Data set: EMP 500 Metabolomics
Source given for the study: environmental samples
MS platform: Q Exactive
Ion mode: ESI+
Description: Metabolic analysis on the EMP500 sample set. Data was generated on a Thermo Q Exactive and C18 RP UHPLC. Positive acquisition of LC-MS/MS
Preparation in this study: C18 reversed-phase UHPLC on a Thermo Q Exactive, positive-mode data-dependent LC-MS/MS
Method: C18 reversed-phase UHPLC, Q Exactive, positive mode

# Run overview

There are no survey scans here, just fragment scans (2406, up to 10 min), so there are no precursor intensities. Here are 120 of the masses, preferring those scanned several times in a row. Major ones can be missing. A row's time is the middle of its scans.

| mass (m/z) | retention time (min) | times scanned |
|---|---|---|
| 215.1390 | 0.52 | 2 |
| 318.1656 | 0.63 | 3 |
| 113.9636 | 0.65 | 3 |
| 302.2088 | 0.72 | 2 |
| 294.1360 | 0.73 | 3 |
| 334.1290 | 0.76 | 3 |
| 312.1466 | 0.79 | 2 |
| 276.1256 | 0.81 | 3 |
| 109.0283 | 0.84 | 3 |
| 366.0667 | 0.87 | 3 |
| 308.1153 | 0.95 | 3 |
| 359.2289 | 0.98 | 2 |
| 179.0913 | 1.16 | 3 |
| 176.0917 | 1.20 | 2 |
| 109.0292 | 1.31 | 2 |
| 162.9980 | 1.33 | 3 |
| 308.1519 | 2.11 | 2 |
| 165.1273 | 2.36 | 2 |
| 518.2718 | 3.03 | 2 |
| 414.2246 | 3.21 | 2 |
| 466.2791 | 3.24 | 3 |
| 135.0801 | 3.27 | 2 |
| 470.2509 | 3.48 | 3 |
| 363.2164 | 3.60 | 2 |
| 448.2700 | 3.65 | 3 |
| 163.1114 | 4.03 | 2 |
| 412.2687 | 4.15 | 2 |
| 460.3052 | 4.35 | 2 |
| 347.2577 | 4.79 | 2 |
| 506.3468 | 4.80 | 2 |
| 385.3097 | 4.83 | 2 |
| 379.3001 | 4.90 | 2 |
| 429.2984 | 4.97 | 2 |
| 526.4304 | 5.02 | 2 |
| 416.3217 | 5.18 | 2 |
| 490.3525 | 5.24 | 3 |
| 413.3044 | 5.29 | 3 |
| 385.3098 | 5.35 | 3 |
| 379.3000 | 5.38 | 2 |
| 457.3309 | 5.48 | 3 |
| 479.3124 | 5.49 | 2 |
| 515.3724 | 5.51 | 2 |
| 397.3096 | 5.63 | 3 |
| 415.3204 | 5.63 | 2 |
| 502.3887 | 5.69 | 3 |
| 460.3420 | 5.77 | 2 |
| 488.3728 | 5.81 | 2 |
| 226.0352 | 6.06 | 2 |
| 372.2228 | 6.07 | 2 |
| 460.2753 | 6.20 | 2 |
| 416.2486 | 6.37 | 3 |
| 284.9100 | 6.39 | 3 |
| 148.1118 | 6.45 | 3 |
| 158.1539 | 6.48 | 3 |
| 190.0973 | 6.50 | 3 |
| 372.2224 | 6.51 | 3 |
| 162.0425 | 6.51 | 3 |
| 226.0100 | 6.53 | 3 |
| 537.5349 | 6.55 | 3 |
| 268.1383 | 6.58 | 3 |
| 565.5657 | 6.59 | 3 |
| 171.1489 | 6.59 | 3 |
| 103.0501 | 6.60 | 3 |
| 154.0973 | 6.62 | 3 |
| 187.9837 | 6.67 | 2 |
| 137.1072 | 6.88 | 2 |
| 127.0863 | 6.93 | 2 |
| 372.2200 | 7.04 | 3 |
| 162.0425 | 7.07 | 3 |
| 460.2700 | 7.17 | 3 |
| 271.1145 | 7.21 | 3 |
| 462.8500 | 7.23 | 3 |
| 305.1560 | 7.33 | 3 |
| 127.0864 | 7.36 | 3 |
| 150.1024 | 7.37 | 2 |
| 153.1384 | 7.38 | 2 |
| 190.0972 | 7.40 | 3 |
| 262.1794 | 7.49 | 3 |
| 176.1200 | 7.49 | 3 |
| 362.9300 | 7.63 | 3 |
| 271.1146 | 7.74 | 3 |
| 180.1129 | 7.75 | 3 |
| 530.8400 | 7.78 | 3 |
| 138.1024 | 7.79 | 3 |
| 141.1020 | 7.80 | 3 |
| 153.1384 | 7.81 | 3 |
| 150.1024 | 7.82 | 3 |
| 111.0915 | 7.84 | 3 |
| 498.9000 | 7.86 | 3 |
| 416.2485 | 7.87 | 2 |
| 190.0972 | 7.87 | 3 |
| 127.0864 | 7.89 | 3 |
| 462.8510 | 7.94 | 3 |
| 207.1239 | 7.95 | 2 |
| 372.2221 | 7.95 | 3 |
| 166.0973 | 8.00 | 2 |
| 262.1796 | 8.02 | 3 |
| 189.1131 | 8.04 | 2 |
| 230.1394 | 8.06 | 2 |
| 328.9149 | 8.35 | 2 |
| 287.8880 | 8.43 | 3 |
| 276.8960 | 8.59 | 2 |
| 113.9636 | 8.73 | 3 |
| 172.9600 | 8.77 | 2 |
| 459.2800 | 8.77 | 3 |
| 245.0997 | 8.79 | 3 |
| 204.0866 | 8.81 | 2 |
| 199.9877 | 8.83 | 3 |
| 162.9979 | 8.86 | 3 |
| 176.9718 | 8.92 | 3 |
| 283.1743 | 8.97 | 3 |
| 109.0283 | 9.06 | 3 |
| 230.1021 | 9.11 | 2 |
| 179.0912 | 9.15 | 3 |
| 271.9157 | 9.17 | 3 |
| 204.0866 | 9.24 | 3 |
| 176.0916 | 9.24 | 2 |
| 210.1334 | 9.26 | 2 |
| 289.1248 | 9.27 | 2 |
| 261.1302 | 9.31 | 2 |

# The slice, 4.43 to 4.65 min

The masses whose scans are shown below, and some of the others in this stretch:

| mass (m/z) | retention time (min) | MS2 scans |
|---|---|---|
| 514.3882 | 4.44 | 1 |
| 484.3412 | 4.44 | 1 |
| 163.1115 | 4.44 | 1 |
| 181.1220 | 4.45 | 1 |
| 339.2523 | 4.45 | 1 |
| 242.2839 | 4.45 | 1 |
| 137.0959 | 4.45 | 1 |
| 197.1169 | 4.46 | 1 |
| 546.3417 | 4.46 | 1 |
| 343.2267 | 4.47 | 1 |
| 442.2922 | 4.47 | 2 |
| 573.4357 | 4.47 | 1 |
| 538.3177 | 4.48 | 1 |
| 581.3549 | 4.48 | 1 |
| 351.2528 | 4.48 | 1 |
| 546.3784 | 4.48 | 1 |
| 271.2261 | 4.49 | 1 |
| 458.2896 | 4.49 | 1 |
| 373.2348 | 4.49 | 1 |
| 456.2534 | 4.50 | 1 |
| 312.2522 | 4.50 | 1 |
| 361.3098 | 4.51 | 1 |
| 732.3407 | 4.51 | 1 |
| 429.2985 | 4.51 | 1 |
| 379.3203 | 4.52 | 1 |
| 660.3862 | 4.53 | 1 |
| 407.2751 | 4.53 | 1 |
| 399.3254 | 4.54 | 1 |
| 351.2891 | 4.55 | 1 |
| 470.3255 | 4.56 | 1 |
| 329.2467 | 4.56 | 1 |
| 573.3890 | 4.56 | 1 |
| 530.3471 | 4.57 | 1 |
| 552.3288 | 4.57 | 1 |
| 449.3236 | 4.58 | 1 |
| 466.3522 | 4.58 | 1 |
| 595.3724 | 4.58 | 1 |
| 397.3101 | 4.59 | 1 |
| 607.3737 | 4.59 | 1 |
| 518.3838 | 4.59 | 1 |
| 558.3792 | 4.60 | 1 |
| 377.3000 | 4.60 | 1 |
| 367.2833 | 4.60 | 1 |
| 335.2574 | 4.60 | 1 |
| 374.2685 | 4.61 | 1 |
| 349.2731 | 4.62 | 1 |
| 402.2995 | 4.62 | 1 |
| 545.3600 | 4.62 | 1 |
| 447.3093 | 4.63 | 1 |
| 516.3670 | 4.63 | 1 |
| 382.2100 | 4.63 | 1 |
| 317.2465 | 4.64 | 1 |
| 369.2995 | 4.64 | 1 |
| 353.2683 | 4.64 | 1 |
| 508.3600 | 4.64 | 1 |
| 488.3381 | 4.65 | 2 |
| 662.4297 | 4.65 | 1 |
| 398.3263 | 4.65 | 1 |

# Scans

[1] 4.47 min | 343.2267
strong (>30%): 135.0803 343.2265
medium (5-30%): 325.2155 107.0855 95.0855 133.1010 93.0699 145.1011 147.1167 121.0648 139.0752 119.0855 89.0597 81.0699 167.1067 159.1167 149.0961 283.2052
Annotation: The ion is C22H31O3+.
Peaks: 343.2265 precursor; 325.2155 C22H29O2+; 283.2052 C20H27O+; 167.1067 C10H15O2+; 159.1167 C12H15+; 149.0961 C10H13O+; 147.1167 C11H15+; 145.1011 C11H13+; 139.0752 C8H11O2+; 135.0803 C9H11O+; 133.1010 C10H13+; 121.0648 C8H9O+; 119.0855 C9H11+; 107.0855 C8H11+; 95.0855 C7H11+; 93.0699 C7H9+; 81.0699 C6H9+

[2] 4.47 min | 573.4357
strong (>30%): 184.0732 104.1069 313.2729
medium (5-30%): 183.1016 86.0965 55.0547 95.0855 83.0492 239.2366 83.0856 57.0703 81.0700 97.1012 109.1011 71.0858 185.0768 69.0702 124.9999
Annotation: Fragments with one fitting formula: 109.1011 C8H13+, 104.1069 C5H14NO+, 97.1012 C7H13+, 95.0855 C7H11+, 86.0965 C5H12N+, 83.0856 C6H11+, 83.0492 C5H7O+, 81.0700 C6H9+, 71.0858 C5H11+, 69.0702 C5H9+, 57.0703 C4H9+, 55.0547 C4H7+. Often a marker: 104.1069 (choline); isomers are possible.

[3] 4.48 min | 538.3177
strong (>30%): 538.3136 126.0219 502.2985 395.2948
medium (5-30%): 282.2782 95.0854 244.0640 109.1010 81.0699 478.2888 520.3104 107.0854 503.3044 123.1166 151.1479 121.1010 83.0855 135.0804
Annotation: Losses from the precursor: 2 H2O to 502.2985. Ranked ion formulas (unconfirmed): C29H48NO6S+, score 0.66. If C29H48NO6S+: fragments: 520.3104 C29H46NO5S+, 502.2985 C29H44NO4S+, 395.2948 C27H39O2+, 282.2782 C18H36NO+, 244.0640 C10H14NO4S+, 151.1479 C11H19+, 135.0804 C9H11O+, 126.0219 C2H8NO3S+, 123.1166 C9H15+, 121.1010 C9H13+, 109.1010 C8H13+, 107.0854 C8H11+, 95.0854 C7H11+, 83.0855 C6H11+, 81.0699 C6H9+.

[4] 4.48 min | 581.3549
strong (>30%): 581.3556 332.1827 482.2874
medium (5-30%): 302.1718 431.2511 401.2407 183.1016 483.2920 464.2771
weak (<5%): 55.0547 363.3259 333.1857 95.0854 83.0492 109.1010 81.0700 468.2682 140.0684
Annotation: C32H50N2NaO6+; most likely C32H50N2O6 as [M+Na]+. No structure assigned.
Peaks: 581.3556 precursor; 482.2874 C27H41NNaO5+; 464.2771 C27H39NNaO4+; 431.2511 C22H36N2NaO5+; 401.2407 C21H34N2NaO4+; 363.3259 C24H43O2+; 332.1827 C17H27NNaO4+; 302.1718 C16H25NNaO3+; 183.1016 C10H15O3+; 140.0684 C5H11NNaO2+; 109.1010 C8H13+; 95.0854 C7H11+; 83.0492 C5H7O+; 81.0700 C6H9+; 55.0547 C4H7+

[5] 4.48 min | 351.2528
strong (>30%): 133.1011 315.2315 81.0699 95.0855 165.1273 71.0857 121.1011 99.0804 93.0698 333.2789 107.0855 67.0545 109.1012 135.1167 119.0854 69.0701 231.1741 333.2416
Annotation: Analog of Oxandrolone (CC12COC(=O)CC1CCC1C2CCC2(C)C1CCC2(C)O); mass difference +44.0262, +C2H4O. Ion C21H35O4+, neutral C21H34O4. The formula is firmer than the structure.
Peaks: 333.2416 C21H33O3+; 315.2315 C21H31O2+; 231.1741 C16H23O+; 165.1273 C11H17O+; 135.1167 C10H15+; 133.1011 C10H13+; 121.1011 C9H13+; 119.0854 C9H11+; 109.1012 C8H13+; 107.0855 C8H11+; 99.0804 C6H11O+; 95.0855 C7H11+; 93.0698 C7H9+; 81.0699 C6H9+; 69.0701 C5H9+; 67.0545 C5H7+

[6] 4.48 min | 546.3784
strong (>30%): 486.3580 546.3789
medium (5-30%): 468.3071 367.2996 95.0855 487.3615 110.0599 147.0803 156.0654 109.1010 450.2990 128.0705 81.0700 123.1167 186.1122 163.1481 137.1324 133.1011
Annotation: Best ion formula, uncertain: C32H52NO6+.
Peaks: 546.3789 precursor; 486.3580 C30H48NO4+; 450.2990 C29H40NO3+; 367.2996 C26H39O+; 186.1122 C9H16NO3+; 163.1481 C12H19+; 156.0654 C7H10NO3+; 147.0803 C10H11O+; 137.1324 C10H17+; 133.1011 C10H13+; 128.0705 C6H10NO2+; 123.1167 C9H15+; 110.0599 C6H8NO+; 109.1010 C8H13+; 95.0855 C7H11+; 81.0700 C6H9+

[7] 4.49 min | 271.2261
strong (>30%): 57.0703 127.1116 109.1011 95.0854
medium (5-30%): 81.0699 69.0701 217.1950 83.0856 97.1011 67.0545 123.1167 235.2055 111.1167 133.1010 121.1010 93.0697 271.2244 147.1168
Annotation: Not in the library, but it fragments like FA 18:2;O offset by -26.0157 = -C2H2. So [M+H]+ of C16H30O3. The link is tentative.
Peaks: 271.2244 precursor; 235.2055 C16H27O+; 217.1950 C16H25+; 147.1168 C11H15+; 133.1010 C10H13+; 127.1116 C8H15O+; 123.1167 C9H15+; 121.1010 C9H13+; 111.1167 C8H15+; 109.1011 C8H13+; 97.1011 C7H13+; 95.0854 C7H11+; 93.0697 C7H9+; 83.0856 C6H11+; 81.0699 C6H9+; 69.0701 C5H9+; 67.0545 C5H7+; 57.0703 C4H9+

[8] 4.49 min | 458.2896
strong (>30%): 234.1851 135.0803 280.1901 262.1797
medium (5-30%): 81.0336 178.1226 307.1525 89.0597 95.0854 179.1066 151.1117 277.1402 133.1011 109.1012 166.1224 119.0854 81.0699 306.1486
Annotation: Best ion formula, uncertain: C27H40NO5+.
Peaks: 307.1525 C17H23O5+; 280.1901 C16H26NO3+; 262.1797 C16H24NO2+; 234.1851 C15H24NO+; 179.1066 C11H15O2+; 178.1226 C11H16NO+; 166.1224 C10H16NO+; 151.1117 C10H15O+; 135.0803 C9H11O+; 133.1011 C10H13+; 119.0854 C9H11+; 109.1012 C8H13+; 95.0854 C7H11+; 81.0699 C6H9+; 81.0336 C5H5O+

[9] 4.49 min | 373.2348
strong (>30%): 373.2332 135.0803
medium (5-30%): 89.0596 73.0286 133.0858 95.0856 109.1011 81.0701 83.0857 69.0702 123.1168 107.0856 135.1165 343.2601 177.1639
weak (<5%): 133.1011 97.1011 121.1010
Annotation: Best ion formula, uncertain: C21H34NaO4+.
Peaks: 373.2332 precursor; 177.1639 C13H21+; 135.1165 C10H15+; 135.0803 C9H11O+; 133.1011 C10H13+; 123.1168 C9H15+; 121.1010 C9H13+; 109.1011 C8H13+; 107.0856 C8H11+; 97.1011 C7H13+; 95.0856 C7H11+; 83.0857 C6H11+; 81.0701 C6H9+; 73.0286 C3H5O2+; 69.0702 C5H9+

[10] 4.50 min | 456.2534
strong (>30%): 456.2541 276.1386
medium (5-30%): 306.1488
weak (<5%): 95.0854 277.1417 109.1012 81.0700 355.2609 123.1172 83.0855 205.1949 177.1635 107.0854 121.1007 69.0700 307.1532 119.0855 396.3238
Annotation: C25H39NNaO3S+; most likely C25H39NO3S as [M+Na]+. No structure assigned. This ion alone may not settle the call.
Peaks: 456.2541 precursor; 306.1488 C15H25NNaO2S+; 276.1386 C14H23NNaOS+; 109.1012 C8H13+; 95.0854 C7H11+; 81.0700 C6H9+

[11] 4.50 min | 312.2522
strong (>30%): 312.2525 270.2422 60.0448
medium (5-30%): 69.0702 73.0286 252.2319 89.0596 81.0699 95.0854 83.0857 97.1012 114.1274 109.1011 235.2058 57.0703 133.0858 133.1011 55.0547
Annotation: The ion is C18H34NO3+.
Peaks: 312.2525 precursor; 270.2422 C16H32NO2+; 252.2319 C16H30NO+; 235.2058 C16H27O+; 133.1011 C10H13+; 114.1274 C7H16N+; 109.1011 C8H13+; 97.1012 C7H13+; 95.0854 C7H11+; 83.0857 C6H11+; 81.0699 C6H9+; 73.0286 C3H5O2+; 69.0702 C5H9+; 60.0448 C2H6NO+; 57.0703 C4H9+; 55.0547 C4H7+

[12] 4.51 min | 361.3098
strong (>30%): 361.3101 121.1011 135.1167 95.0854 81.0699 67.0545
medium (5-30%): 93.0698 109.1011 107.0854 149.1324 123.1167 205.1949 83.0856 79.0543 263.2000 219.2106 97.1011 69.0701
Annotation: The ion is C24H41O2+.
Peaks: 361.3101 precursor; 263.2000 C17H27O2+; 219.2106 C16H27+; 205.1949 C15H25+; 149.1324 C11H17+; 135.1167 C10H15+; 123.1167 C9H15+; 121.1011 C9H13+; 109.1011 C8H13+; 107.0854 C8H11+; 97.1011 C7H13+; 95.0854 C7H11+; 93.0698 C7H9+; 83.0856 C6H11+; 81.0699 C6H9+; 79.0543 C6H7+; 69.0701 C5H9+; 67.0545 C5H7+

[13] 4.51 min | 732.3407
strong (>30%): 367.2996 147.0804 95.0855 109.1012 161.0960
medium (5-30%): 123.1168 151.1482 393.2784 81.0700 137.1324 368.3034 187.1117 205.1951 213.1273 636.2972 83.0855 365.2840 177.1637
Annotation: Fragments with one fitting formula: 151.1482 C11H19+, 137.1324 C10H17+, 123.1168 C9H15+, 109.1012 C8H13+, 95.0855 C7H11+, 83.0855 C6H11+, 81.0700 C6H9+.

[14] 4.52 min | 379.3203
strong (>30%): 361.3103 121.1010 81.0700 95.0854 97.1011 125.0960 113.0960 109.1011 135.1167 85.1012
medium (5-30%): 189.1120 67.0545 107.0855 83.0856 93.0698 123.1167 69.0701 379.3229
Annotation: The ion is C24H43O3+.
Peaks: 379.3229 precursor; 361.3103 C24H41O2+; 135.1167 C10H15+; 125.0960 C8H13O+; 123.1167 C9H15+; 121.1010 C9H13+; 113.0960 C7H13O+; 109.1011 C8H13+; 107.0855 C8H11+; 97.1011 C7H13+; 95.0854 C7H11+; 93.0698 C7H9+; 85.1012 C6H13+; 83.0856 C6H11+; 81.0700 C6H9+; 69.0701 C5H9+; 67.0545 C5H7+

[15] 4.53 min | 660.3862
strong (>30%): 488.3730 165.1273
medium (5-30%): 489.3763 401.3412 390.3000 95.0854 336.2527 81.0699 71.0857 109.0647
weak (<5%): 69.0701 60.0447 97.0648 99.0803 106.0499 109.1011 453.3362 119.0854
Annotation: C33H59NO10P+; most likely C33H58NO10P as [M+H]+. No structure assigned.
Peaks: 488.3730 C30H50NO4+; 401.3412 C27H45O2+; 390.3000 C24H40NO3+; 336.2527 C20H34NO3+; 165.1273 C11H17O+; 109.0647 C7H9O+; 97.0648 C6H9O+; 95.0854 C7H11+; 81.0699 C6H9+; 71.0857 C5H11+; 69.0701 C5H9+; 60.0447 C2H6NO+

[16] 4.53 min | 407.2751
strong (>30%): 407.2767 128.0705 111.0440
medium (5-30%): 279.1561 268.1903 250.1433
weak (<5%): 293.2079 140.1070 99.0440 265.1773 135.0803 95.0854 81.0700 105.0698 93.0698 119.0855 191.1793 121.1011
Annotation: Fragments with one fitting formula: 140.1070 C8H14NO+, 135.0803 C9H11O+, 128.0705 C6H10NO2+, 111.0440 C6H7O2+, 99.0440 C5H7O2+.

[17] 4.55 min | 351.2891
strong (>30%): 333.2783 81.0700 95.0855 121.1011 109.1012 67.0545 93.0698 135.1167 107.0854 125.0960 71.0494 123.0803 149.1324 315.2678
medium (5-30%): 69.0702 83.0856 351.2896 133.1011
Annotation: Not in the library, but it fragments like FA 18:2;O offset by +54.0470 = +C4H6. Ion C22H39O3+, neutral C22H38O3. The formula is firmer than the structure.
Peaks: 351.2896 precursor; 333.2783 C22H37O2+; 315.2678 C22H35O+; 149.1324 C11H17+; 135.1167 C10H15+; 133.1011 C10H13+; 125.0960 C8H13O+; 123.0803 C8H11O+; 121.1011 C9H13+; 109.1012 C8H13+; 107.0854 C8H11+; 95.0855 C7H11+; 93.0698 C7H9+; 83.0856 C6H11+; 81.0700 C6H9+; 71.0494 C4H7O+; 69.0702 C5H9+; 67.0545 C5H7+

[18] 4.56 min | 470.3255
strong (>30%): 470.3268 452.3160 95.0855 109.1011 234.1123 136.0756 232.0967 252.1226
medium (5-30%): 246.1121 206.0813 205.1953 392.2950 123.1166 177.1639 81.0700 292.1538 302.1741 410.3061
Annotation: The ion is C29H44NO4+.
Peaks: 470.3268 precursor; 452.3160 C29H42NO3+; 410.3061 C27H40NO2+; 392.2950 C27H38NO+; 302.1741 C18H24NO3+; 292.1538 C16H22NO4+; 252.1226 C13H18NO4+; 246.1121 C14H16NO3+; 234.1123 C13H16NO3+; 232.0967 C13H14NO3+; 206.0813 C11H12NO3+; 205.1953 C15H25+; 177.1639 C13H21+; 136.0756 C8H10NO+; 123.1166 C9H15+; 109.1011 C8H13+; 95.0855 C7H11+; 81.0700 C6H9+

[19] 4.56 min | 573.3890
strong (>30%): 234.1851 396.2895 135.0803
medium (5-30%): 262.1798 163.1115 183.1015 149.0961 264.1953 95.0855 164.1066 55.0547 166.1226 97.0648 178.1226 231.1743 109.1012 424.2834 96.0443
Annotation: The ion is C33H53N2O6+.
Peaks: 424.2834 C27H38NO3+; 396.2895 C26H38NO2+; 264.1953 C16H26NO2+; 262.1798 C16H24NO2+; 234.1851 C15H24NO+; 231.1743 C16H23O+; 183.1015 C10H15O3+; 178.1226 C11H16NO+; 166.1226 C10H16NO+; 164.1066 C10H14NO+; 163.1115 C11H15O+; 149.0961 C10H13O+; 135.0803 C9H11O+; 109.1012 C8H13+; 97.0648 C6H9O+; 96.0443 C5H6NO+; 95.0855 C7H11+; 55.0547 C4H7+

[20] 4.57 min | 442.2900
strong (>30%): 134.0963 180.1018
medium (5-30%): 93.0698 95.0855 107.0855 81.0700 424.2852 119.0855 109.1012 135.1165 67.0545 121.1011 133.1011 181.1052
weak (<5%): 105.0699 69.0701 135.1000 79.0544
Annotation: Best ion formula, uncertain: C22H40N3O6+.
Peaks: 180.1018 C10H14NO2+; 135.1165 C10H15+; 134.0963 C9H12N+; 133.1011 C10H13+; 121.1011 C9H13+; 119.0855 C9H11+; 109.1012 C8H13+; 107.0855 C8H11+; 105.0699 C8H9+; 95.0855 C7H11+; 93.0698 C7H9+; 81.0700 C6H9+; 79.0544 C6H7+; 69.0701 C5H9+; 67.0545 C5H7+

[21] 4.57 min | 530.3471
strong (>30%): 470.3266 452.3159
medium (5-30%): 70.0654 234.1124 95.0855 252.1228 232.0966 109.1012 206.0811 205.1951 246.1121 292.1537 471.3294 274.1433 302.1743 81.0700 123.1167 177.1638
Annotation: C31H48NO6+; most likely C31H47NO6 as [M+H]+. No structure assigned.
Peaks: 470.3266 C29H44NO4+; 452.3159 C29H42NO3+; 302.1743 C18H24NO3+; 292.1537 C16H22NO4+; 274.1433 C16H20NO3+; 252.1228 C13H18NO4+; 246.1121 C14H16NO3+; 234.1124 C13H16NO3+; 232.0966 C13H14NO3+; 206.0811 C11H12NO3+; 205.1951 C15H25+; 177.1638 C13H21+; 123.1167 C9H15+; 109.1012 C8H13+; 95.0855 C7H11+; 81.0700 C6H9+; 70.0654 C4H8N+

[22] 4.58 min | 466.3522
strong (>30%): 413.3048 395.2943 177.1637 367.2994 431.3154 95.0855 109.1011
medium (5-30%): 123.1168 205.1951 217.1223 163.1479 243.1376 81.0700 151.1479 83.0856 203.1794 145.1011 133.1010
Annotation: The ion is C27H48NO5+.
Peaks: 431.3154 C27H43O4+; 413.3048 C27H41O3+; 395.2943 C27H39O2+; 367.2994 C26H39O+; 243.1376 C16H19O2+; 217.1223 C14H17O2+; 205.1951 C15H25+; 203.1794 C15H23+; 177.1637 C13H21+; 163.1479 C12H19+; 151.1479 C11H19+; 145.1011 C11H13+; 133.1010 C10H13+; 123.1168 C9H15+; 109.1011 C8H13+; 95.0855 C7H11+; 83.0856 C6H11+; 81.0700 C6H9+

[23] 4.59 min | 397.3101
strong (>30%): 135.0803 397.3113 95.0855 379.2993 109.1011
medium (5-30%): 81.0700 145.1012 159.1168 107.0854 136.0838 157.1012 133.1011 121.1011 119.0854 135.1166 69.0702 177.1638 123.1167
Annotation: The ion is C27H41O2+.
Peaks: 397.3113 precursor; 379.2993 C27H39O+; 177.1638 C13H21+; 159.1168 C12H15+; 157.1012 C12H13+; 145.1012 C11H13+; 135.1166 C10H15+; 135.0803 C9H11O+; 133.1011 C10H13+; 123.1167 C9H15+; 121.1011 C9H13+; 119.0854 C9H11+; 109.1011 C8H13+; 107.0854 C8H11+; 95.0855 C7H11+; 81.0700 C6H9+; 69.0702 C5H9+

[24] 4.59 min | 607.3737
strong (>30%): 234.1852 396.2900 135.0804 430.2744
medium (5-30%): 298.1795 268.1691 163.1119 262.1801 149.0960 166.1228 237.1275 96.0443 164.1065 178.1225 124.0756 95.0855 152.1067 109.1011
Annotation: Fragments with one fitting formula: 166.1228 C10H16NO+, 163.1119 C11H15O+, 152.1067 C9H14NO+, 149.0960 C10H13O+, 135.0804 C9H11O+, 124.0756 C7H10NO+, 109.1011 C8H13+, 96.0443 C5H6NO+, 95.0855 C7H11+. Ranked ion formulas (unconfirmed): C36H51N2O6+, score 0.35.

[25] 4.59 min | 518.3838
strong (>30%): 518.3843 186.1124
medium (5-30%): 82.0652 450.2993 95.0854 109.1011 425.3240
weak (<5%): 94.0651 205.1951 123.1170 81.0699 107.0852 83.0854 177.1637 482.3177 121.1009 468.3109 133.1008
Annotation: The ion is C31H52NO5+.
Peaks: 518.3843 precursor; 205.1951 C15H25+; 186.1124 C9H16NO3+; 177.1637 C13H21+; 133.1008 C10H13+; 123.1170 C9H15+; 121.1009 C9H13+; 109.1011 C8H13+; 107.0852 C8H11+; 95.0854 C7H11+; 94.0651 C6H8N+; 83.0854 C6H11+; 82.0652 C5H8N+; 81.0699 C6H9+

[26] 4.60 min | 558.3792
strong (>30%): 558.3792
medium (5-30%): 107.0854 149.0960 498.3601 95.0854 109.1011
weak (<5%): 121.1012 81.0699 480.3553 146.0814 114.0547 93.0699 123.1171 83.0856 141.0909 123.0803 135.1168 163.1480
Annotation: C33H52NO6+; most likely C33H51NO6 as [M+H]+. No structure assigned.
Peaks: 558.3792 precursor; 163.1480 C12H19+; 149.0960 C10H13O+; 146.0814 C6H12NO3+; 141.0909 C8H13O2+; 135.1168 C10H15+; 123.1171 C9H15+; 123.0803 C8H11O+; 121.1012 C9H13+; 114.0547 C5H8NO2+; 109.1011 C8H13+; 107.0854 C8H11+; 95.0854 C7H11+; 93.0699 C7H9+; 83.0856 C6H11+; 81.0699 C6H9+

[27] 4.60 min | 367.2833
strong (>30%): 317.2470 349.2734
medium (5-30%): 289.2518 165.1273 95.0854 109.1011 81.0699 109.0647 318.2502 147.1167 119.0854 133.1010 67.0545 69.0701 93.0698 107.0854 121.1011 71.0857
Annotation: The ion is C22H39O4+.
Peaks: 349.2734 C22H37O3+; 317.2470 C21H33O2+; 289.2518 C20H33O+; 165.1273 C11H17O+; 147.1167 C11H15+; 133.1010 C10H13+; 121.1011 C9H13+; 119.0854 C9H11+; 109.1011 C8H13+; 109.0647 C7H9O+; 107.0854 C8H11+; 95.0854 C7H11+; 93.0698 C7H9+; 81.0699 C6H9+; 71.0857 C5H11+; 69.0701 C5H9+; 67.0545 C5H7+

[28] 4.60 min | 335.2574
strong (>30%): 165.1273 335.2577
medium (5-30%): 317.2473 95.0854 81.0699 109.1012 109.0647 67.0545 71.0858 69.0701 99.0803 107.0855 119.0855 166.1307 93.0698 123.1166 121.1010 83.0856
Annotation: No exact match. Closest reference: FA 18:2;O ([M+H-H2O]+ 279.2319), shifted by +56.0262 (+C3H4O). Ion formula C21H35O3+. The scaffold is a hypothesis.
Peaks: 335.2577 precursor; 317.2473 C21H33O2+; 165.1273 C11H17O+; 123.1166 C9H15+; 121.1010 C9H13+; 119.0855 C9H11+; 109.1012 C8H13+; 107.0855 C8H11+; 99.0803 C6H11O+; 95.0854 C7H11+; 93.0698 C7H9+; 83.0856 C6H11+; 81.0699 C6H9+; 71.0858 C5H11+; 69.0701 C5H9+; 67.0545 C5H7+

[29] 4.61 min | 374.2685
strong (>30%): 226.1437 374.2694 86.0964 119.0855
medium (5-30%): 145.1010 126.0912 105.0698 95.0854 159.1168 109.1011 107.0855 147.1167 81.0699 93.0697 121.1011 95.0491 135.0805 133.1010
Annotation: C23H36NO3+; most likely C23H35NO3 as [M+H]+. No structure assigned.
Peaks: 374.2694 precursor; 226.1437 C12H20NO3+; 159.1168 C12H15+; 147.1167 C11H15+; 145.1010 C11H13+; 135.0805 C9H11O+; 133.1010 C10H13+; 126.0912 C7H12NO+; 121.1011 C9H13+; 119.0855 C9H11+; 109.1011 C8H13+; 107.0855 C8H11+; 105.0698 C8H9+; 95.0854 C7H11+; 95.0491 C6H7O+; 93.0697 C7H9+; 86.0964 C5H12N+; 81.0699 C6H9+

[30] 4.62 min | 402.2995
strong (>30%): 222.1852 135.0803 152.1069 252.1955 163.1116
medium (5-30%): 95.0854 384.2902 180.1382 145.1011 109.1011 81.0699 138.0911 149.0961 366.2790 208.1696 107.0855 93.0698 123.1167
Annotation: The ion is C25H40NO3+.
Peaks: 384.2902 C25H38NO2+; 366.2790 C25H36NO+; 252.1955 C15H26NO2+; 222.1852 C14H24NO+; 208.1696 C13H22NO+; 180.1382 C11H18NO+; 163.1116 C11H15O+; 152.1069 C9H14NO+; 149.0961 C10H13O+; 145.1011 C11H13+; 138.0911 C8H12NO+; 135.0803 C9H11O+; 123.1167 C9H15+; 109.1011 C8H13+; 107.0855 C8H11+; 95.0854 C7H11+; 93.0698 C7H9+; 81.0699 C6H9+

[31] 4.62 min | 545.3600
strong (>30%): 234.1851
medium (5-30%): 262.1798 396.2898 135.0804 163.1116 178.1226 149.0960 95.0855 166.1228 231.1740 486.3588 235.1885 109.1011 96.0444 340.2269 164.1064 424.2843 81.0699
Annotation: Fragments with one fitting formula: 166.1228 C10H16NO+, 163.1116 C11H15O+, 149.0960 C10H13O+, 135.0804 C9H11O+, 109.1011 C8H13+, 96.0444 C5H6NO+, 95.0855 C7H11+, 81.0699 C6H9+.

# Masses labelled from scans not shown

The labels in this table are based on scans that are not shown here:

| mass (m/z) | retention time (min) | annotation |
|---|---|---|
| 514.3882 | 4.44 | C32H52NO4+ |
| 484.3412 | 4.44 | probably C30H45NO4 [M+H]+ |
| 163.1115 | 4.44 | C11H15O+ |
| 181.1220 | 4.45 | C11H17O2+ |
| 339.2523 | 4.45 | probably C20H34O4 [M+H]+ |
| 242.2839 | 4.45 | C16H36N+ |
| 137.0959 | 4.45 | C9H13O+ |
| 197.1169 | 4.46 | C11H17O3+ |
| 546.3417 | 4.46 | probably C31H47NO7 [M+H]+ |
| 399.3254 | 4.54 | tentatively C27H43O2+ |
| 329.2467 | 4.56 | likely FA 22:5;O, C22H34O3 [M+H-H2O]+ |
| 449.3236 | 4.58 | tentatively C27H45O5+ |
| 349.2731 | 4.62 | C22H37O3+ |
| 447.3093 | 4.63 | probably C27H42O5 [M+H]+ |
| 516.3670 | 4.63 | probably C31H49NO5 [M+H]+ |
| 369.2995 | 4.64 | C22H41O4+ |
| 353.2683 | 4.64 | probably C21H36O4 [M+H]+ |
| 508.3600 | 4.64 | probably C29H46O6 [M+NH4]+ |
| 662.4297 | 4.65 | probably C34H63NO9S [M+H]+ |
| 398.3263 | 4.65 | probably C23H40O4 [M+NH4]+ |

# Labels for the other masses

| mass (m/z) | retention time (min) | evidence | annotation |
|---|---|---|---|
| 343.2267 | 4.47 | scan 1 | C22H31O3+ |
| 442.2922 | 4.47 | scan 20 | tentatively C22H40N3O6+ |
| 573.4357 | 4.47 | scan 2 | unknown |
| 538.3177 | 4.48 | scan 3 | unknown |
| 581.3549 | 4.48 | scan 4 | probably C32H50N2O6 [M+Na]+ |
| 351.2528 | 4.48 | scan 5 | C21H35O4+ |
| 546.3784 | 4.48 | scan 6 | tentatively C32H52NO6+ |
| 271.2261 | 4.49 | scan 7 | probably C16H30O3 [M+H]+ |
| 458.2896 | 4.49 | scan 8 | tentatively C27H40NO5+ |
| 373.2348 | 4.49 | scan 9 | tentatively C21H34NaO4+ |
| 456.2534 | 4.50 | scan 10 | probably C25H39NO3S [M+Na]+ |
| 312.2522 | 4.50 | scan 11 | C18H34NO3+ |
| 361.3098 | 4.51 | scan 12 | C24H41O2+ |
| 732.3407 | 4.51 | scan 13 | unknown |
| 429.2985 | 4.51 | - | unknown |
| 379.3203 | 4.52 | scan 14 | C24H43O3+ |
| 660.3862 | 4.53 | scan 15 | probably C33H58NO10P [M+H]+ |
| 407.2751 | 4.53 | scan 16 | unknown |
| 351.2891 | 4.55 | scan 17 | C22H39O3+ |
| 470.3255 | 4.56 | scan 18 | C29H44NO4+ |
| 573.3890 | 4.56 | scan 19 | C33H53N2O6+ |
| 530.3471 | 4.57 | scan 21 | probably C31H47NO6 [M+H]+ |
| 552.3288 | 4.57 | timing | probably [M+Na]+ of the molecule that gives 530.3471 (C31H47NO6) |
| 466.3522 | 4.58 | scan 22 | C27H48NO5+ |
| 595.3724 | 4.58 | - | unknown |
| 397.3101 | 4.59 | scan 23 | C27H41O2+ |
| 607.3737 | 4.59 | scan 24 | unknown |
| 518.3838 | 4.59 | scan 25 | C31H52NO5+ |
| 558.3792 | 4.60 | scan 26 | probably C33H51NO6 [M+H]+ |
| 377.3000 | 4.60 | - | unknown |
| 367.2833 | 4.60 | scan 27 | C22H39O4+ |
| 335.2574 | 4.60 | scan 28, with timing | probably [M+H-H2O]+ of the molecule that gives 353.2683 (C21H36O4) |
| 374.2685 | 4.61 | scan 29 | probably C23H35NO3 [M+H]+ |
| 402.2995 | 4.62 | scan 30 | C25H40NO3+ |
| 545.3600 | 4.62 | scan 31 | unknown |
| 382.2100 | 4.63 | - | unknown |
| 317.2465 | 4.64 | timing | probably [M+H-2H2O]+ of the molecule that gives 353.2683 (C21H36O4) |
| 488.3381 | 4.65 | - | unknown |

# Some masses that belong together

- At 4.57 min, 2 masses probably come from one molecule, C31H47NO6: 530.3471 [M+H]+ and 552.3288 [M+Na]+.
- At 4.64 min, 3 masses probably come from one molecule, C21H36O4: 353.2683 [M+H]+, 335.2574 [M+H-H2O]+ and 317.2465 [M+H-2H2O]+.